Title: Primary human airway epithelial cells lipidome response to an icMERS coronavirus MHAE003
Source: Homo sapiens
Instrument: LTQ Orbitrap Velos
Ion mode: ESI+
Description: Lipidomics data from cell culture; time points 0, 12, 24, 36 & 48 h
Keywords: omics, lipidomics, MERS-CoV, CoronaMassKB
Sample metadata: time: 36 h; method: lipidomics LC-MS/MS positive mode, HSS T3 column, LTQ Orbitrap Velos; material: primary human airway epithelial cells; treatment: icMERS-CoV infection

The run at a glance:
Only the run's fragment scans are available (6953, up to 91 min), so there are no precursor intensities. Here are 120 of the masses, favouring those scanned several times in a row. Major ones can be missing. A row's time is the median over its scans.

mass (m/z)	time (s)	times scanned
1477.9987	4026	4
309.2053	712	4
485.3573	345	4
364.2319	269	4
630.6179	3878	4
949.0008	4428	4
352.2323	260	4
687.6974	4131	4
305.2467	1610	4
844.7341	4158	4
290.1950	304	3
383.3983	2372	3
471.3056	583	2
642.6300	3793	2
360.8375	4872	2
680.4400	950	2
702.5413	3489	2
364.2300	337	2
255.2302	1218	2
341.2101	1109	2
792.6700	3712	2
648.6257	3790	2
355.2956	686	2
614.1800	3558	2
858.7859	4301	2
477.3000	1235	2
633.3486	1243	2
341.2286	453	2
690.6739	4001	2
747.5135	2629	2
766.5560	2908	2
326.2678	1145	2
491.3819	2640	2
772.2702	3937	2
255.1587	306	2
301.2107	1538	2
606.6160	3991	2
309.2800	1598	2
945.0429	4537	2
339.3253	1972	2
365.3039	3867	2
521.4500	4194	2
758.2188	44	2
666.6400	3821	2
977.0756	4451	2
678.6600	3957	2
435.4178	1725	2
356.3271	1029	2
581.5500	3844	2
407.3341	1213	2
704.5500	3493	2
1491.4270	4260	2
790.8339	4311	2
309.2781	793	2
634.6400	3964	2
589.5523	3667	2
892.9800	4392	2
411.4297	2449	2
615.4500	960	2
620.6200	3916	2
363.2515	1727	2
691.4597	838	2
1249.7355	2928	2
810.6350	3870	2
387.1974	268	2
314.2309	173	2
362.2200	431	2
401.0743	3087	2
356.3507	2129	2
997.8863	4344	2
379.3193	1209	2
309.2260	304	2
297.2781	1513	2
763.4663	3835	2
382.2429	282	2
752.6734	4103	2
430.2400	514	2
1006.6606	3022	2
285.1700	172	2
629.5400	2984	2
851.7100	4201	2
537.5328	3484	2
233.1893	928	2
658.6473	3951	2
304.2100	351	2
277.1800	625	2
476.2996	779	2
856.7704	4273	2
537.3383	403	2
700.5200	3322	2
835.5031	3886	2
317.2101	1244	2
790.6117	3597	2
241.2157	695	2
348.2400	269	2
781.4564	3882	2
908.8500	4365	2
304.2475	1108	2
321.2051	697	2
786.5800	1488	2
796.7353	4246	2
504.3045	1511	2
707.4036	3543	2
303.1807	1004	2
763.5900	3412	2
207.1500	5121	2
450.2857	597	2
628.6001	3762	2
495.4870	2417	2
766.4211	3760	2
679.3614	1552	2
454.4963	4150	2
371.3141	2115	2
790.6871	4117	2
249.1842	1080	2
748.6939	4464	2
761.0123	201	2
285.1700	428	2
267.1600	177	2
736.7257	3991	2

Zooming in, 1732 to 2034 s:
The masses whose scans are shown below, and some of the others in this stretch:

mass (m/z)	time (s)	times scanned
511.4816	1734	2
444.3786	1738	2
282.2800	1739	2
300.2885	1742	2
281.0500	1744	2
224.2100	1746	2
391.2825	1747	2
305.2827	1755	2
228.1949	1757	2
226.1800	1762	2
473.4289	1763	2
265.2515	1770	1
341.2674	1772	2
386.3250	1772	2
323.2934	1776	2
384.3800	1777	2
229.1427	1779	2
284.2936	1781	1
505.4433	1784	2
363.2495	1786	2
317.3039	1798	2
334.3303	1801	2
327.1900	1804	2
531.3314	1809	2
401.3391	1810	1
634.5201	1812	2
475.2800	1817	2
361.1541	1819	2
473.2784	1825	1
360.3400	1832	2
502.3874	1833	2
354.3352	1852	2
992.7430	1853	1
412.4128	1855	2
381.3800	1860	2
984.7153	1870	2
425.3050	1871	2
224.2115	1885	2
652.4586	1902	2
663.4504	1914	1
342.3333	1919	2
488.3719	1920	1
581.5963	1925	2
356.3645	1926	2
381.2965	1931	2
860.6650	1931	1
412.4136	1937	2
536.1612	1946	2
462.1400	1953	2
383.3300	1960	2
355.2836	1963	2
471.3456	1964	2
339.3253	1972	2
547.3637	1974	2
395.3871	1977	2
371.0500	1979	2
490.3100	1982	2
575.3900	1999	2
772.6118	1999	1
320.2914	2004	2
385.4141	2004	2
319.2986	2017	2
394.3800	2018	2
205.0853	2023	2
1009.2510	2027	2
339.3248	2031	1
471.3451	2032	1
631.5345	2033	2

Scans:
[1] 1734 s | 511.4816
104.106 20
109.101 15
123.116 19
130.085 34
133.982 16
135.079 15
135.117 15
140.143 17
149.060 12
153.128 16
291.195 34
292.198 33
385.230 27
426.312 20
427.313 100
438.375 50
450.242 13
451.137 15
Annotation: Low-mass fragments fit 153.128 C10H17O+, 140.143 C9H18N+, 135.117 C10H15+, 123.116 C9H15+, 109.101 C8H13+, 104.106 C5H14NO+. No confident formula. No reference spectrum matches.

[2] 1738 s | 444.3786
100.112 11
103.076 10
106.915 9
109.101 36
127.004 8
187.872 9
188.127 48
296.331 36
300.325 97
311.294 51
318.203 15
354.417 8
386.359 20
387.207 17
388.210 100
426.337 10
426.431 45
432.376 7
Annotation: Low-mass fragments fit 109.101 C8H13+, 100.112 C6H14N+. No confident formula. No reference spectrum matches.

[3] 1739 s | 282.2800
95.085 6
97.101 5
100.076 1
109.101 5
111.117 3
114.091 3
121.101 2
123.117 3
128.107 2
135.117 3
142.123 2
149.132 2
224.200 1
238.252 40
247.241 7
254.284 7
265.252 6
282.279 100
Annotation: C18H36NO+; most likely C18H35NO as [M+H]+. No structure assigned. Confidence 0.75.
Assigned peaks:
- m/z 95.085 C7H11+
- m/z 97.101 C7H13+
- m/z 109.101 C8H13+
- m/z 111.117 C8H15+
- m/z 114.091 C6H12NO+
- m/z 121.101 C9H13+
- m/z 123.117 C9H15+
- m/z 128.107 C7H14NO+
- m/z 135.117 C10H15+
- m/z 149.132 C11H17+
- m/z 238.252 C16H32N+
- m/z 247.241 C18H31+
- m/z 254.284 C17H36N+
- m/z 265.252 C18H33O+
- m/z 282.279 C18H36NO+ (precursor)

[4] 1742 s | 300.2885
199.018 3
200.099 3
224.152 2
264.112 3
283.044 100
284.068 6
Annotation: Composition C18H38NO2+; not identified further. Much of the strong signal is not assigned to this ion.

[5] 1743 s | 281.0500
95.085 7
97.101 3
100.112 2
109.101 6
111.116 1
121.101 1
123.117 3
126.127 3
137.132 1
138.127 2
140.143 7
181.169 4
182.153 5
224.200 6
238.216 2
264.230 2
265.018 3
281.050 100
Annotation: No confident formula. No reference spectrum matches.

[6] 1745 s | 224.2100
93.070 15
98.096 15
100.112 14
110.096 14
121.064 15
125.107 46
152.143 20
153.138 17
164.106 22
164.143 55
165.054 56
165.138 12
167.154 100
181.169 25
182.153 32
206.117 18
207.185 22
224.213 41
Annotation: Ion formula probably C13H26N3+. This scan alone may not settle the call. Confidence 0.67.
Assigned peaks:
- m/z 93.070 C7H9+
- m/z 98.096 C6H12N+
- m/z 100.112 C6H14N+
- m/z 110.096 C7H12N+
- m/z 125.107 C7H13N2+
- m/z 152.143 C10H18N+
- m/z 153.138 C9H17N2+
- m/z 164.143 C11H18N+
- m/z 165.138 C10H17N2+
- m/z 167.154 C10H19N2+
- m/z 181.169 C11H21N2+
- m/z 207.185 C13H23N2+
- m/z 224.213 C13H26N3+ (precursor)

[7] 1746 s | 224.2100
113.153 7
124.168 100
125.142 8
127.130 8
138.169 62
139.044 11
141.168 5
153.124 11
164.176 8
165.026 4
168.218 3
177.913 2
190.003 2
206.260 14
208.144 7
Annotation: Ion formula probably C13H26N3+. This scan alone may not settle the call. Much of the strong signal is not assigned to this ion.

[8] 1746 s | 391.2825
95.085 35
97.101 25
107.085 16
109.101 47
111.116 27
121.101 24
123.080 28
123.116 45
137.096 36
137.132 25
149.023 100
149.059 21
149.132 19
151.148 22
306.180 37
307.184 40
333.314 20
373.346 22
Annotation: C24H39O4+; most likely C24H38O4 as [M+H]+. No structure assigned. Confidence 1.00.
Assigned peaks:
- m/z 95.085 C7H11+
- m/z 97.101 C7H13+
- m/z 107.085 C8H11+
- m/z 109.101 C8H13+
- m/z 111.116 C8H15+
- m/z 121.101 C9H13+
- m/z 123.080 C8H11O+
- m/z 123.116 C9H15+
- m/z 137.096 C9H13O+
- m/z 137.132 C10H17+
- m/z 149.023 C8H5O3+
- m/z 149.059 C9H9O2+
- m/z 149.132 C11H17+
- m/z 151.148 C11H19+
Chance of each structure for C24H38O4 [M+H]+:
- Dioctyl Phthalate, CCCCCCCCOC(=O)c1ccccc1C(=O)OCCCCCCCC 0.17
- bis[(2E)-3,7-dimethylocta-2,6-dienyl] butanedioate, CC(C)=CCCC(C)=CCOC(=O)CCC(=O)OCC=C(C)CCC=C(C)C 0.03
- other 0.80

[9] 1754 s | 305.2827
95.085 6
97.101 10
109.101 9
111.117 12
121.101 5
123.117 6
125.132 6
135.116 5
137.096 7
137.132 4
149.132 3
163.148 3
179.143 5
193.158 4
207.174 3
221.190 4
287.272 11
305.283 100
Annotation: Composition C21H37O+; not identified further. Confidence 0.97.
Assigned peaks:
- m/z 95.085 C7H11+
- m/z 97.101 C7H13+
- m/z 109.101 C8H13+
- m/z 111.117 C8H15+
- m/z 121.101 C9H13+
- m/z 123.117 C9H15+
- m/z 125.132 C9H17+
- m/z 135.116 C10H15+
- m/z 137.096 C9H13O+
- m/z 137.132 C10H17+
- m/z 149.132 C11H17+
- m/z 163.148 C12H19+
- m/z 179.143 C12H19O+
- m/z 193.158 C13H21O+
- m/z 207.174 C14H23O+
- m/z 221.190 C15H25O+
- m/z 287.272 C21H35+
- m/z 305.283 C21H37O+ (precursor)

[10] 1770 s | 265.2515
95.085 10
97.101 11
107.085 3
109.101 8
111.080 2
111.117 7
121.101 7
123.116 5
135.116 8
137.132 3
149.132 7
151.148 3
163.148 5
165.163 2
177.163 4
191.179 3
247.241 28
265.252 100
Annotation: Composition C18H33O+; not identified further. Confidence 1.00. Class: Fatty Acyls.
Assigned peaks:
- m/z 95.085 C7H11+
- m/z 97.101 C7H13+
- m/z 107.085 C8H11+
- m/z 109.101 C8H13+
- m/z 111.080 C7H11O+
- m/z 111.117 C8H15+
- m/z 121.101 C9H13+
- m/z 123.116 C9H15+
- m/z 135.116 C10H15+
- m/z 137.132 C10H17+
- m/z 149.132 C11H17+
- m/z 151.148 C11H19+
- m/z 163.148 C12H19+
- m/z 165.163 C12H21+
- m/z 177.163 C13H21+
- m/z 191.179 C14H23+
- m/z 247.241 C18H31+
- m/z 265.252 C18H33O+ (precursor)

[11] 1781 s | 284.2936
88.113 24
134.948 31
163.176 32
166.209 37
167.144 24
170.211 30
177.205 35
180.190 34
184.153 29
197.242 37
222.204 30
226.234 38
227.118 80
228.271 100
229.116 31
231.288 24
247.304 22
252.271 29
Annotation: Ion formula probably C18H38NO+. Much of the strong signal is not assigned to this ion.

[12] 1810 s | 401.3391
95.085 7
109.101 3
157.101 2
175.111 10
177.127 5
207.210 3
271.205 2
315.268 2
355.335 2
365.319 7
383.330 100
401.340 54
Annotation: Composition C27H45O2+; not identified further. Confidence 1.00. Class: Steroids and steroid derivatives.
Assigned peaks:
- m/z 95.085 C7H11+
- m/z 175.111 C12H15O+
- m/z 177.127 C12H17O+
- m/z 365.319 C27H41+
- m/z 383.330 C27H43O+
- m/z 401.340 C27H45O2+ (precursor)

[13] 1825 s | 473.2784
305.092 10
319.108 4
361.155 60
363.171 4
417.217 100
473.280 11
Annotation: C28H42O4P+; most likely C28H41O4P as [M+H]+. No structure assigned. Confidence 0.92. Class: Organic phosphoric acids and derivatives.
Assigned peaks:
- m/z 305.092 C16H18O4P+
- m/z 361.155 C20H26O4P+
- m/z 363.171 C20H28O4P+
- m/z 417.217 C24H34O4P+
- m/z 473.280 C28H42O4P+ (precursor)
Chance of each structure for C28H41O4P [M+H]+:
- CC(C)(C)c1cc2c(c(C(C)(C)C)c1)OP(=O)(O)Oc1c-2cc(C(C)(C)C)cc1C(C)(C)C 0.49
- CCCc1cc2c(c(C(C)(C)C)c1)OP(=O)(O)Oc1c(cc(CCC)cc1C(C)(C)C)CC2 0.03
- other 0.48

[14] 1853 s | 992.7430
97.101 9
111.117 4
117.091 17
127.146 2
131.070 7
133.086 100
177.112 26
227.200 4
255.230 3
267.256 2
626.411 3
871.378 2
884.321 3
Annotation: C50H106NO17+; most likely C50H102O17 as [M+NH4]+. No structure assigned. Confidence 0.89.
Assigned peaks:
- m/z 97.101 C7H13+
- m/z 111.117 C8H15+
- m/z 117.091 C6H13O2+
- m/z 131.070 C6H11O3+
- m/z 133.086 C6H13O3+
- m/z 177.112 C8H17O4+
Chance of each structure for C50H102O17 [M+NH4]+:
- CCCCCCCCCCCCCCCCCCOCCOCCOCCOCCOCCOCCOCCOCCOCCOCCOCCOCCOCCOCCOCCOCCO 0.50
- CC(C)CCCCCCCCCCCCCCCOCCOCCOCCOCCOCCOCCOCCOCCOCCOCCOCCOCCOCCOCCOCCOCCO 0.05
- other 0.45

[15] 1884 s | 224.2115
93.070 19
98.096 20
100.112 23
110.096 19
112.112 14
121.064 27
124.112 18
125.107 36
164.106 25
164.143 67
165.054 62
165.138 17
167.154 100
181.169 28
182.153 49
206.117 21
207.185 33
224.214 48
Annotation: Ion formula probably C13H26N3+. This spectrum alone may not be enough to confirm it. Confidence 0.79.
Assigned peaks:
- m/z 93.070 C7H9+
- m/z 98.096 C6H12N+
- m/z 100.112 C6H14N+
- m/z 110.096 C7H12N+
- m/z 112.112 C7H14N+
- m/z 124.112 C8H14N+
- m/z 125.107 C7H13N2+
- m/z 164.143 C11H18N+
- m/z 165.138 C10H17N2+
- m/z 167.154 C10H19N2+
- m/z 181.169 C11H21N2+
- m/z 207.185 C13H23N2+
- m/z 224.214 C13H26N3+ (precursor)

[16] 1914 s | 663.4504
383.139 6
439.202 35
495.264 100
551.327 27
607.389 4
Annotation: Level 2: Tris(2,4-di-tert-butylphenyl)phosphate | C42H63O4P | [M+H]+ | CC(C)(C)c1ccc(OP(=O)(Oc2ccc(C(C)(C)C)cc2C(C)(C)C)Oc2ccc(C(C)(C)C)cc2C(C)(C)C)c(C(C)(C)C)c1. Class: Organic acids and derivatives > Organic phosphoric acids and derivatives.
Assigned peaks:
- m/z 383.139 C22H24O4P+
- m/z 439.202 C26H32O4P+
- m/z 495.264 C30H40O4P+
- m/z 551.327 C34H48O4P+
- m/z 607.389 C38H56O4P+

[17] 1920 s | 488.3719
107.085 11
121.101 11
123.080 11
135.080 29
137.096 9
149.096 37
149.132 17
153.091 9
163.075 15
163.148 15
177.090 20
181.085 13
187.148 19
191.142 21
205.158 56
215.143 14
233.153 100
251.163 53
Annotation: Composition C30H50NO4+; not identified further. Confidence 0.99.
Assigned peaks:
- m/z 107.085 C8H11+
- m/z 121.101 C9H13+
- m/z 123.080 C8H11O+
- m/z 135.080 C9H11O+
- m/z 137.096 C9H13O+
- m/z 149.096 C10H13O+
- m/z 149.132 C11H17+
- m/z 153.091 C9H13O2+
- m/z 163.075 C10H11O2+
- m/z 163.148 C12H19+
- m/z 177.090 C11H13O2+
- m/z 181.085 C10H13O3+
- m/z 187.148 C14H19+
- m/z 191.142 C13H19O+
- m/z 205.158 C14H21O+
- m/z 215.143 C15H19O+
- m/z 233.153 C15H21O2+
- m/z 251.163 C15H23O3+

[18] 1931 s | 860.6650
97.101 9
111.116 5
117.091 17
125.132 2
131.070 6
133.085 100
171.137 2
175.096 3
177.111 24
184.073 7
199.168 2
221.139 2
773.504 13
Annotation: Tentatively CCCCCCCCCCCCCCCCCCOCCOCCOCCOCCOCCOCCOCCOCCOCCOCCOCCOCCOCCO or a related isomer (C44H90O14, [M+NH4]+). Confidence 0.54. Class: Organooxygen compounds.
Assigned peaks:
- m/z 97.101 C7H13+
- m/z 111.116 C8H15+
- m/z 117.091 C6H13O2+
- m/z 131.070 C6H11O3+
- m/z 133.085 C6H13O3+
- m/z 177.111 C8H17O4+

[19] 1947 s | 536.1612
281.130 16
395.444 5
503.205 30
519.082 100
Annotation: Likely siloxane background ion. This scan alone may not settle the call. Confidence 0.93.

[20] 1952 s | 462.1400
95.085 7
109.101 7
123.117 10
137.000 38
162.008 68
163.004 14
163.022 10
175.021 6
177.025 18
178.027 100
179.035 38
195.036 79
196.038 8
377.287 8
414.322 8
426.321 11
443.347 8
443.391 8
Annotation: Low-mass fragments fit 123.117 C9H15+, 109.101 C8H13+, 95.085 C7H11+. No confident formula. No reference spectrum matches.

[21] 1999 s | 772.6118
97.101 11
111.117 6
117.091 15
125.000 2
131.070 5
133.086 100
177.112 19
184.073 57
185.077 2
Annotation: Low-mass fragments fit 133.086 C6H13O3+, 117.091 C6H13O2+, 111.117 C8H15+, 97.101 C7H13+. No confident formula. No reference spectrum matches.

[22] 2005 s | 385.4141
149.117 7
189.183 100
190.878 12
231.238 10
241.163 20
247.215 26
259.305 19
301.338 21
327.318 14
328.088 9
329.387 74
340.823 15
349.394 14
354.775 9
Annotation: Losses from the precursor: 2 H2O to 349.394. Low-mass fragments fit 149.117 C7H17O3+. No confident formula. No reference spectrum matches.

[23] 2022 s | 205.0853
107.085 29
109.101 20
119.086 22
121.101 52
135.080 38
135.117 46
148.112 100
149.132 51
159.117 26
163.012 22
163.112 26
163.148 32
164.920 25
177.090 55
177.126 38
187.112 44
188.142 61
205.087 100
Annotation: Ion formula probably C12H13O3+. This spectrum alone may not be enough to confirm it.

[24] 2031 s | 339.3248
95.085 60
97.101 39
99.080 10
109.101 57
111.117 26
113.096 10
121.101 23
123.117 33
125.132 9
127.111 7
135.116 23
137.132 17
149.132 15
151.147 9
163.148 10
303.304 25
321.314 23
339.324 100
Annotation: C22H43O2+; most likely C22H42O2 as [M+H]+. No structure assigned. Confidence 0.94.
Assigned peaks:
- m/z 95.085 C7H11+
- m/z 97.101 C7H13+
- m/z 99.080 C6H11O+
- m/z 109.101 C8H13+
- m/z 111.117 C8H15+
- m/z 113.096 C7H13O+
- m/z 121.101 C9H13+
- m/z 123.117 C9H15+
- m/z 125.132 C9H17+
- m/z 127.111 C8H15O+
- m/z 135.116 C10H15+
- m/z 137.132 C10H17+
- m/z 149.132 C11H17+
- m/z 151.147 C11H19+
- m/z 163.148 C12H19+
- m/z 303.304 C22H39+
- m/z 321.314 C22H41O+
- m/z 339.324 C22H43O2+ (precursor)

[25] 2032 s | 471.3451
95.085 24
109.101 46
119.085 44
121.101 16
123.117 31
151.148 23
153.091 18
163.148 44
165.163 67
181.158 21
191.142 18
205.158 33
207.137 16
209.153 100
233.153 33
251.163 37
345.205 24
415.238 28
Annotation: C30H47O4+; most likely C30H46O4 as [M+H]+. No structure assigned. Confidence 0.80.
Assigned peaks:
- m/z 95.085 C7H11+
- m/z 109.101 C8H13+
- m/z 119.085 C9H11+
- m/z 121.101 C9H13+
- m/z 123.117 C9H15+
- m/z 151.148 C11H19+
- m/z 153.091 C9H13O2+
- m/z 163.148 C12H19+
- m/z 165.163 C12H21+
- m/z 181.158 C12H21O+
- m/z 191.142 C13H19O+
- m/z 205.158 C14H21O+
- m/z 207.137 C13H19O2+
- m/z 209.153 C13H21O2+
- m/z 233.153 C15H21O2+
- m/z 251.163 C15H23O3+
- m/z 345.205 C21H29O4+

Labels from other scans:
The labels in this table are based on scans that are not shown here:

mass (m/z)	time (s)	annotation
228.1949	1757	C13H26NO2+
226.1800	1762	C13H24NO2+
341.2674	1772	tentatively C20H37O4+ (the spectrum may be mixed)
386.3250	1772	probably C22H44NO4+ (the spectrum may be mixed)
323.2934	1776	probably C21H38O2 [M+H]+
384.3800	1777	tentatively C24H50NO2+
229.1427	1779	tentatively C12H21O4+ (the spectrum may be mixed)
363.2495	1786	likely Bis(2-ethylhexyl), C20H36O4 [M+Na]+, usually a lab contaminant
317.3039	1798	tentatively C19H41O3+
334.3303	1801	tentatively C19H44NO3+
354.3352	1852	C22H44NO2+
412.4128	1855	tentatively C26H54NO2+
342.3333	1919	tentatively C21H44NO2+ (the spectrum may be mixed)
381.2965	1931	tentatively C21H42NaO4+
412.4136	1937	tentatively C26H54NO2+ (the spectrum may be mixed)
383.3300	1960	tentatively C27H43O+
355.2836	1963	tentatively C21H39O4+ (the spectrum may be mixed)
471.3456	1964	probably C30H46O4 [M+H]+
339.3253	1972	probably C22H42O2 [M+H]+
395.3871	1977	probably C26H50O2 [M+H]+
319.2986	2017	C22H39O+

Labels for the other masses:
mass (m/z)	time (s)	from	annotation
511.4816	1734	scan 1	unlabelled
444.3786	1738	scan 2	unlabelled
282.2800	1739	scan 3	probably C18H35NO [M+H]+
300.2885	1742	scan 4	probably C18H38NO2+ (the spectrum may be mixed)
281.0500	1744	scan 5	unlabelled
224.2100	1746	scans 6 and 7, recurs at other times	tentatively C13H26N3+ (perhaps background, or a peak's tail)
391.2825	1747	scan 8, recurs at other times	probably C24H38O4 [M+H]+ (perhaps background, or a peak's tail)
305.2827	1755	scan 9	C21H37O+
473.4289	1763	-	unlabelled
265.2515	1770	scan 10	C18H33O+
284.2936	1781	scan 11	tentatively C18H38NO+ (the spectrum may be mixed)
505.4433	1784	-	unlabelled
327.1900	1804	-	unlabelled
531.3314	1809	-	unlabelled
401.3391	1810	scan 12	C27H45O2+
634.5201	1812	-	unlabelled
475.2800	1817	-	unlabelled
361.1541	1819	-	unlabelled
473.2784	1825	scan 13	probably C28H41O4P [M+H]+
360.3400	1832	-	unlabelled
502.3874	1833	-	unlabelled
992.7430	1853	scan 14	probably C50H102O17 [M+NH4]+
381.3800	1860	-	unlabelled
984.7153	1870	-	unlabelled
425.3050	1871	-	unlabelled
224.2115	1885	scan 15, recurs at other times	tentatively C13H26N3+ (perhaps background, or a peak's tail)
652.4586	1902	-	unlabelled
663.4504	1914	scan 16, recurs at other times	putatively Tris(2,4-di-tert-butylphenyl)phosphate, C42H63O4P [M+H]+, usually a lab contaminant (perhaps background, or a peak's tail)
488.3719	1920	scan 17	C30H50NO4+
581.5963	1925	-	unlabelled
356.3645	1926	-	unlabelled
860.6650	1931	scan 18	tentatively CCCCCCCCCCCCCCCCCCOCCOCCOCCOCCOCCOCCOCCOCCOCCOCCOCCOCCOCCO or an isomer, C44H90O14 [M+NH4]+, usually a lab contaminant
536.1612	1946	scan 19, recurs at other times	probably a siloxane background ion (perhaps background, or a peak's tail)
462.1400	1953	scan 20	unlabelled
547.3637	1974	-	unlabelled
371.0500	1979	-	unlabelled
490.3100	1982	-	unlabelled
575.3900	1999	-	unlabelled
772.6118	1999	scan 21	unlabelled
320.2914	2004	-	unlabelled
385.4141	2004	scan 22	unlabelled
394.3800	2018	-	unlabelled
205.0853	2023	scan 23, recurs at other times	tentatively C12H13O3+ (perhaps background, or a peak's tail)
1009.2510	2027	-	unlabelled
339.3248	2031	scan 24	probably C22H42O2 [M+H]+
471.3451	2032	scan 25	probably C30H46O4 [M+H]+
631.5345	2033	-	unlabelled